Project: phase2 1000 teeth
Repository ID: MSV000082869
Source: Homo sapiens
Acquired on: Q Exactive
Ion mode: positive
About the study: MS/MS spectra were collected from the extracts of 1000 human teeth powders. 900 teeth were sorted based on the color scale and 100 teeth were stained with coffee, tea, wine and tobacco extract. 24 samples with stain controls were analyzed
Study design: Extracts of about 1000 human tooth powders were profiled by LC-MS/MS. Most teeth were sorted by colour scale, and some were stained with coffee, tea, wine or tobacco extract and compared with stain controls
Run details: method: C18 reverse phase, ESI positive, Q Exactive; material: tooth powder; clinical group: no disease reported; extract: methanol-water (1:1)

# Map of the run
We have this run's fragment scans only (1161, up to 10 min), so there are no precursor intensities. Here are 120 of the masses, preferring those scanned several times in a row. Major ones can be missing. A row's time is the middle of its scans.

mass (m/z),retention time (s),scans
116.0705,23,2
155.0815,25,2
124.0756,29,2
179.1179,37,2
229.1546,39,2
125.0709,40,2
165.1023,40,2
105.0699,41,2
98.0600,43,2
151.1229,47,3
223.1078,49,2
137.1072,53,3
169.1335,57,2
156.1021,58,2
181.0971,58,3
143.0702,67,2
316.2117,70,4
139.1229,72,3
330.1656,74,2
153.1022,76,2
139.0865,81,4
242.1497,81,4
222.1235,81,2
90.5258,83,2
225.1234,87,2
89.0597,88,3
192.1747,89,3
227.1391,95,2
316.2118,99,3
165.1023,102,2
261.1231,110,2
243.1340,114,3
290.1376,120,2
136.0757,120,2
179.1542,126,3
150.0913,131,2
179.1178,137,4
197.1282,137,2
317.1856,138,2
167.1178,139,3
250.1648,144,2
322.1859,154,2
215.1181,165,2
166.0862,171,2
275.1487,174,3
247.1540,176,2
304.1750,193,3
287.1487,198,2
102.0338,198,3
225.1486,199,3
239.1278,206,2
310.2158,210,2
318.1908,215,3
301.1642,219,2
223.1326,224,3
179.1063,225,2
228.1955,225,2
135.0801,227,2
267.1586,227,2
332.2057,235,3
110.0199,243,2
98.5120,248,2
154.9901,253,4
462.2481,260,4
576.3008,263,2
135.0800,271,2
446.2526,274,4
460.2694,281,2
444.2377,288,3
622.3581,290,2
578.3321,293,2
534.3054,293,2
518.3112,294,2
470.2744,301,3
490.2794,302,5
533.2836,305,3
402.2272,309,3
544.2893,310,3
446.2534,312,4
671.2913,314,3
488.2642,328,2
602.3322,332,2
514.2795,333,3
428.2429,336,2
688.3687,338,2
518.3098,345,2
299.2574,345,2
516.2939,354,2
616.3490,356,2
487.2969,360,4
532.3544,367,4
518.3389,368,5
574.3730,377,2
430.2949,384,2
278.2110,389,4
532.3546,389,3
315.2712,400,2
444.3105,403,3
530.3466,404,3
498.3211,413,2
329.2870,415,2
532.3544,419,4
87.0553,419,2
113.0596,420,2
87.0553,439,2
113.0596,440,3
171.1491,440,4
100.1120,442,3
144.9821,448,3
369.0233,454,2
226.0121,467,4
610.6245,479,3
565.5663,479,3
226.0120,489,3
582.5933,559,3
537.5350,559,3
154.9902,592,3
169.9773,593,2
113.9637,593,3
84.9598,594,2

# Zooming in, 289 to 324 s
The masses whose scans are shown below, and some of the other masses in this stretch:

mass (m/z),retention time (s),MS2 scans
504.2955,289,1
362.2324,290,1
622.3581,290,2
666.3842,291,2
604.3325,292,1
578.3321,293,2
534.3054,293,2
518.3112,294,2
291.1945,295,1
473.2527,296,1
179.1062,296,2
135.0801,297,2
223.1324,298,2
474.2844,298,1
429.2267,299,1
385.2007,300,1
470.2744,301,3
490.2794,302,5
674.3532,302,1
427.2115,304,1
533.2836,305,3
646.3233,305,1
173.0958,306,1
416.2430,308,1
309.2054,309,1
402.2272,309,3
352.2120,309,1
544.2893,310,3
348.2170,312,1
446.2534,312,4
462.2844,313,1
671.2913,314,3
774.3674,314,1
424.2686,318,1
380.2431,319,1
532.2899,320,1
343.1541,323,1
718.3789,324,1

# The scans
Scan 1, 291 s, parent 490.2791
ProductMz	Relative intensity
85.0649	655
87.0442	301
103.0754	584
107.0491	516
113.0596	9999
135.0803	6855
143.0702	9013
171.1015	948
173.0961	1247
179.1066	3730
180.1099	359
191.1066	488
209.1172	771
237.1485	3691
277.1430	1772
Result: Likely formula C27H36O7 ([M+NH4]+, ion C27H40NO7+). (p = 0.99). Class: Benzene and substituted derivatives.
Ranked candidates for C27H36O7 [M+NH4]+: C=C(C)C(=O)OCC(O)COc1ccc(C(C)(C)c2ccc(OCC(O)COCC)cc2)cc1 (in silico) 0.15; none of these 0.85
Annotated peaks: 277.1430: C16H21O4+; 237.1485: C14H21O3+; 209.1172: C12H17O3+; 191.1066: C12H15O2+; 179.1066: C11H15O2+; 173.0961: C12H13O+; 171.1015: C9H15O3+; 143.0702: C7H11O3+; 135.0803: C9H11O+; 113.0596: C6H9O2+; 107.0491: C7H7O+; 103.0754: C5H11O2+; 85.0649: C5H9O+

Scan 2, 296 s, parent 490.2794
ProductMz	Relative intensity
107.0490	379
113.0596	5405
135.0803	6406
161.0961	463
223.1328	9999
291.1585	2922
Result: Likely formula C27H36O7 ([M+NH4]+, ion C27H40NO7+). (p = 0.96). Class: Benzene and substituted derivatives.
Annotated peaks: 291.1585: C17H23O4+; 223.1328: C13H19O3+; 161.0961: C11H13O+; 135.0803: C9H11O+; 113.0596: C6H9O2+

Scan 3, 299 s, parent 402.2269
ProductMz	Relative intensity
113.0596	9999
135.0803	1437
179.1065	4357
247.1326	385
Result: Composition C23H32NO5+; not identified further. (p = 1.00). Class: Benzene and substituted derivatives.
Annotated peaks: 179.1065: C11H15O2+; 135.0803: C9H11O+; 113.0596: C6H9O2+

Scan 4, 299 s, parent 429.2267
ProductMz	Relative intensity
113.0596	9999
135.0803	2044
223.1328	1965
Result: Composition C25H33O6+; not identified further. (p = 1.00). Class: Benzene and substituted derivatives.
Annotated peaks: 223.1328: C13H19O3+; 135.0803: C9H11O+; 113.0596: C6H9O2+

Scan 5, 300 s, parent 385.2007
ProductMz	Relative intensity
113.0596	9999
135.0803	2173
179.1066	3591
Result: Likely formula C23H28O5 ([M+H]+, ion C23H29O5+). (p = 0.99). Class: Benzene and substituted derivatives.
Ranked candidates for C23H28O5 [M+H]+: C=C(C)C(=O)OCCOc1ccc(C(C)(C)c2ccc(OCCO)cc2)cc1 (in silico) 0.19; none of these 0.81
Annotated peaks: 179.1066: C11H15O2+; 135.0803: C9H11O+; 113.0596: C6H9O2+

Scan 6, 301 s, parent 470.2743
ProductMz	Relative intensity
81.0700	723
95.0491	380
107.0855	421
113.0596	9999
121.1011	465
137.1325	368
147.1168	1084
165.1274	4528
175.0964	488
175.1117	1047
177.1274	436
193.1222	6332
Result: Likely formula C24H36O8 ([M+NH4]+, ion C24H40NO8+). (p = 0.95).
Annotated peaks: 193.1222: C12H17O2+; 177.1274: C12H17O+; 175.1117: C12H15O+; 175.0964: C8H15O4+; 165.1274: C11H17O+; 147.1168: C11H15+; 121.1011: C9H13+; 113.0596: C6H9O2+; 107.0855: C8H11+; 81.0700: C6H9+

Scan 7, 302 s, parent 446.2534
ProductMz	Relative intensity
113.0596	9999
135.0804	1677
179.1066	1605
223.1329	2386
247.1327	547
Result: Composition C25H36NO6+; not identified further. (p = 1.00). Class: Benzene and substituted derivatives.
Annotated peaks: 247.1327: C15H19O3+; 223.1329: C13H19O3+; 179.1066: C11H15O2+; 135.0804: C9H11O+; 113.0596: C6H9O2+

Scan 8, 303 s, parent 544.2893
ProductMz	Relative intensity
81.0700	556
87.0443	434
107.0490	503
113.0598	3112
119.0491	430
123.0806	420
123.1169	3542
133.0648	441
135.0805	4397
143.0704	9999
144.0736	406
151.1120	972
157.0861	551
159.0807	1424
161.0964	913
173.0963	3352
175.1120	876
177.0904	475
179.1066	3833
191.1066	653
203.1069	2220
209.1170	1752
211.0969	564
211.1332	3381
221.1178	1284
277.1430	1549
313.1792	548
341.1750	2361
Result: Likely formula C30H38O8 ([M+NH4]+, ion C30H42NO8+). (p = 0.90). Class: Benzene and substituted derivatives. A better scan would help confirm this.
Ranked candidates for C30H38O8 [M+NH4]+: C=C(C)C(=O)OCC(O)COc1ccc(C(C)(C)c2ccc(OCC(O)COC(=O)C(=C)CC)cc2)cc1 (in silico) 0.10; none of these 0.90
Annotated peaks: 341.1750: C21H25O4+; 313.1792: C20H25O3+; 277.1430: C16H21O4+; 221.1178: C13H17O3+; 211.1332: C12H19O3+; 211.0969: C11H15O4+; 209.1170: C12H17O3+; 203.1069: C13H15O2+; 191.1066: C12H15O2+; 179.1066: C11H15O2+; 177.0904: C11H13O2+; 175.1120: C12H15O+; 173.0963: C12H13O+; 161.0964: C11H13O+; 159.0807: C11H11O+; 157.0861: C8H13O3+; 151.1120: C10H15O+; 143.0704: C7H11O3+; 135.0805: C9H11O+; 133.0648: C9H9O+; 123.1169: C9H15+; 123.0806: C8H11O+; 119.0491: C8H7O+; 113.0598: C6H9O2+; 107.0490: C7H7O+; 87.0443: C4H7O2+; 81.0700: C6H9+

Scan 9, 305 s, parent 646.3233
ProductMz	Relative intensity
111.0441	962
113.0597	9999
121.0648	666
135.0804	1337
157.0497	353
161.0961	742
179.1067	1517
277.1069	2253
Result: Tentative formulas, best first: C34H48NO11+, score 0.24. Low-mass fragments fit 135.0804 C9H11O+, 121.0648 C8H9O+, 113.0597 C6H9O2+, 111.0441 C6H7O2+.

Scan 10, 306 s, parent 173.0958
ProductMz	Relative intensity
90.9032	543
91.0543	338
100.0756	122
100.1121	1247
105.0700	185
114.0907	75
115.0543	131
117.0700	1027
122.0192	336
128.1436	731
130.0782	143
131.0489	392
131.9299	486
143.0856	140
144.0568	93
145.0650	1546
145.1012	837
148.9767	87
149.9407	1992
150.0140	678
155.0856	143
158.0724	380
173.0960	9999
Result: Composition C12H13O+; not identified further.

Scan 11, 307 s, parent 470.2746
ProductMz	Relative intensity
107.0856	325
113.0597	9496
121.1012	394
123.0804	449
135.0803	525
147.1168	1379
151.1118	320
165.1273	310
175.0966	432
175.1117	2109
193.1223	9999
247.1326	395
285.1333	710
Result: Likely formula C24H36O8 ([M+NH4]+, ion C24H40NO8+). (p = 0.95).
Annotated peaks: 285.1333: C14H21O6+; 193.1223: C12H17O2+; 175.1117: C12H15O+; 175.0966: C8H15O4+; 147.1168: C11H15+; 135.0803: C9H11O+; 123.0804: C8H11O+; 113.0597: C6H9O2+

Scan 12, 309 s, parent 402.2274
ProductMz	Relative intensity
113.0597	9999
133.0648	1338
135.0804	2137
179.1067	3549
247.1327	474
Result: Likely formula C23H28O5 ([M+NH4]+, ion C23H32NO5+). (p = 0.99). Class: Benzene and substituted derivatives.
Ranked candidates for C23H28O5 [M+NH4]+: C=C(C)C(=O)OCCOc1ccc(C(C)(C)c2ccc(OCCO)cc2)cc1 (in silico) 0.20; none of these 0.80
Annotated peaks: 247.1327: C15H19O3+; 179.1067: C11H15O2+; 135.0804: C9H11O+; 133.0648: C9H9O+; 113.0597: C6H9O2+

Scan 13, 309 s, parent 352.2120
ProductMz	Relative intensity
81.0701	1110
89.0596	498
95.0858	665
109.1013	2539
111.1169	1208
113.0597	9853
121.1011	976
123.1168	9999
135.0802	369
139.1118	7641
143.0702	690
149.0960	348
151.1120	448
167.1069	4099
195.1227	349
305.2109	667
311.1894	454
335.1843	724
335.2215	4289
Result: Likely formula C19H26O5 ([M+NH4]+, ion C19H30NO5+). (p = 0.94).
Annotated peaks: 335.1843: C19H27O5+ (loss of NH3); 167.1069: C10H15O2+; 151.1120: C10H15O+; 143.0702: C7H11O3+; 139.1118: C9H15O+; 123.1168: C9H15+; 121.1011: C9H13+; 113.0597: C6H9O2+; 111.1169: C8H15+; 109.1013: C8H13+; 95.0858: C7H11+; 81.0701: C6H9+

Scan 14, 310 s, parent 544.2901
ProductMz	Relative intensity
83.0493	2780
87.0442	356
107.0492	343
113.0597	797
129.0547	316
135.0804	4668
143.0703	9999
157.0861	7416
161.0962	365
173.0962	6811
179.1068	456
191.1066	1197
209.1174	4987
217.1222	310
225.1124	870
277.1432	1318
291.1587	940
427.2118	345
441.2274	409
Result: Likely formula C30H38O8 ([M+NH4]+, ion C30H42NO8+). (p = 1.00). Class: Benzene and substituted derivatives.
Ranked candidates for C30H38O8 [M+NH4]+: C=C(C)C(=O)OCC(O)COc1ccc(C(C)(C)c2ccc(OCC(O)COC(=O)C(=C)CC)cc2)cc1 (in silico) 0.13; none of these 0.87
Annotated peaks: 441.2274: C26H33O6+; 291.1587: C17H23O4+; 277.1432: C16H21O4+; 225.1124: C12H17O4+; 209.1174: C12H17O3+; 191.1066: C12H15O2+; 179.1068: C11H15O2+; 173.0962: C12H13O+; 157.0861: C8H13O3+; 143.0703: C7H11O3+; 135.0804: C9H11O+; 113.0597: C6H9O2+; 83.0493: C5H7O+

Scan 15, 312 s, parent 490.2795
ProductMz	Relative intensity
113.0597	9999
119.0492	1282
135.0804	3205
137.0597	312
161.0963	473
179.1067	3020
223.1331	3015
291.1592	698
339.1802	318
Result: Likely formula C27H36O7 ([M+NH4]+, ion C27H40NO7+). (p = 0.94). Class: Benzene and substituted derivatives.
Annotated peaks: 291.1592: C17H23O4+; 223.1331: C13H19O3+; 179.1067: C11H15O2+; 161.0963: C11H13O+; 135.0804: C9H11O+; 119.0492: C8H7O+; 113.0597: C6H9O2+

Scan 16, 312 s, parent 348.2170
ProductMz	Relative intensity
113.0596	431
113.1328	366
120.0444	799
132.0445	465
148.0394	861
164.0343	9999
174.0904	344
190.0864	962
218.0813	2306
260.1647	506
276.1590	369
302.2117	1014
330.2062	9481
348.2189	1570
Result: Likely formula C20H29NO4 ([M+H]+, ion C20H30NO4+). (p = 0.84). Class: Benzene and substituted derivatives.
Annotated peaks: 348.2189: C20H30NO4+ (precursor); 330.2062: C20H28NO3+ (loss of H2O); 302.2117: C19H28NO2+ (loss of CH2O2); 260.1647: C16H22NO2+ (loss of C4H8O2); 218.0813: C12H12NO3+; 190.0864: C11H12NO2+; 164.0343: C8H6NO3+; 148.0394: C8H6NO2+; 132.0445: C8H6NO+; 120.0444: C7H6NO+; 113.0596: C6H9O2+

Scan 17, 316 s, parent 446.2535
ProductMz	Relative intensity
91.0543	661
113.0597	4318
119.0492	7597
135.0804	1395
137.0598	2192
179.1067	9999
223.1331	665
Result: Composition C25H36NO6+; not identified further. (p = 1.00). Class: Benzene and substituted derivatives.
Annotated peaks: 223.1331: C13H19O3+; 179.1067: C11H15O2+; 137.0598: C8H9O2+; 135.0804: C9H11O+; 119.0492: C8H7O+; 113.0597: C6H9O2+; 91.0543: C7H7+

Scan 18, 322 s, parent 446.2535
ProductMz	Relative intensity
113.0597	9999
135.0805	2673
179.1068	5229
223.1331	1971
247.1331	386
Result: Composition C25H36NO6+; not identified further. (p = 1.00). Class: Benzene and substituted derivatives.
Annotated peaks: 223.1331: C13H19O3+; 179.1068: C11H15O2+; 135.0805: C9H11O+; 113.0597: C6H9O2+

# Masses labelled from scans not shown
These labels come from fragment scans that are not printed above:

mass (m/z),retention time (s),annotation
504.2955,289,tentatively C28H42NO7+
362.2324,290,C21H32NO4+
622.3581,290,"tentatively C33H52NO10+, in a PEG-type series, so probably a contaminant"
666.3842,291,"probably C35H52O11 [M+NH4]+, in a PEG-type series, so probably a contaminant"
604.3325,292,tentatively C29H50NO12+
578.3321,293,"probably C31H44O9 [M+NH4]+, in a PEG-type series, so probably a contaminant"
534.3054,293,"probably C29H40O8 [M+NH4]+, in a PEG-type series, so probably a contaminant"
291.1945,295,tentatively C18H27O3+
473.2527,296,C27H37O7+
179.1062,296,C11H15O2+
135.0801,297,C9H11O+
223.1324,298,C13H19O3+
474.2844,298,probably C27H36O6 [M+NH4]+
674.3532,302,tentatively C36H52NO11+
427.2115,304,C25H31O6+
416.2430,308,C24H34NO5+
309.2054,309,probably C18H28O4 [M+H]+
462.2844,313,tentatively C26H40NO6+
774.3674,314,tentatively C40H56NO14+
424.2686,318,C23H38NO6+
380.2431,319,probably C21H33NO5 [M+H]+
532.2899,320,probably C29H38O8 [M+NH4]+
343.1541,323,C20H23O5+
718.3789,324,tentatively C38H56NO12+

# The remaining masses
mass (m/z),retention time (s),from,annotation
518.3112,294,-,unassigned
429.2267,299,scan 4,C25H33O6+
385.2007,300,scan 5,probably C23H28O5 [M+H]+
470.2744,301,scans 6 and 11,probably C24H36O8 [M+NH4]+
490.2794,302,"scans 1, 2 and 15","probably C27H36O7 [M+NH4]+, in a PEG-type series, so probably a contaminant"
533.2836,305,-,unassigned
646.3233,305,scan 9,unassigned
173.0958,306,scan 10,probably C12H13O+
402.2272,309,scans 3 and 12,"probably C23H28O5 [M+NH4]+, in a PEG-type series, so probably a contaminant"
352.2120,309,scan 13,probably C19H26O5 [M+NH4]+
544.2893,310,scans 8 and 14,probably C30H38O8 [M+NH4]+
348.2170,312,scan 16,probably C20H29NO4 [M+H]+
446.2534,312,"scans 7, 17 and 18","C25H36NO6+, in a PEG-type series, so probably a contaminant"
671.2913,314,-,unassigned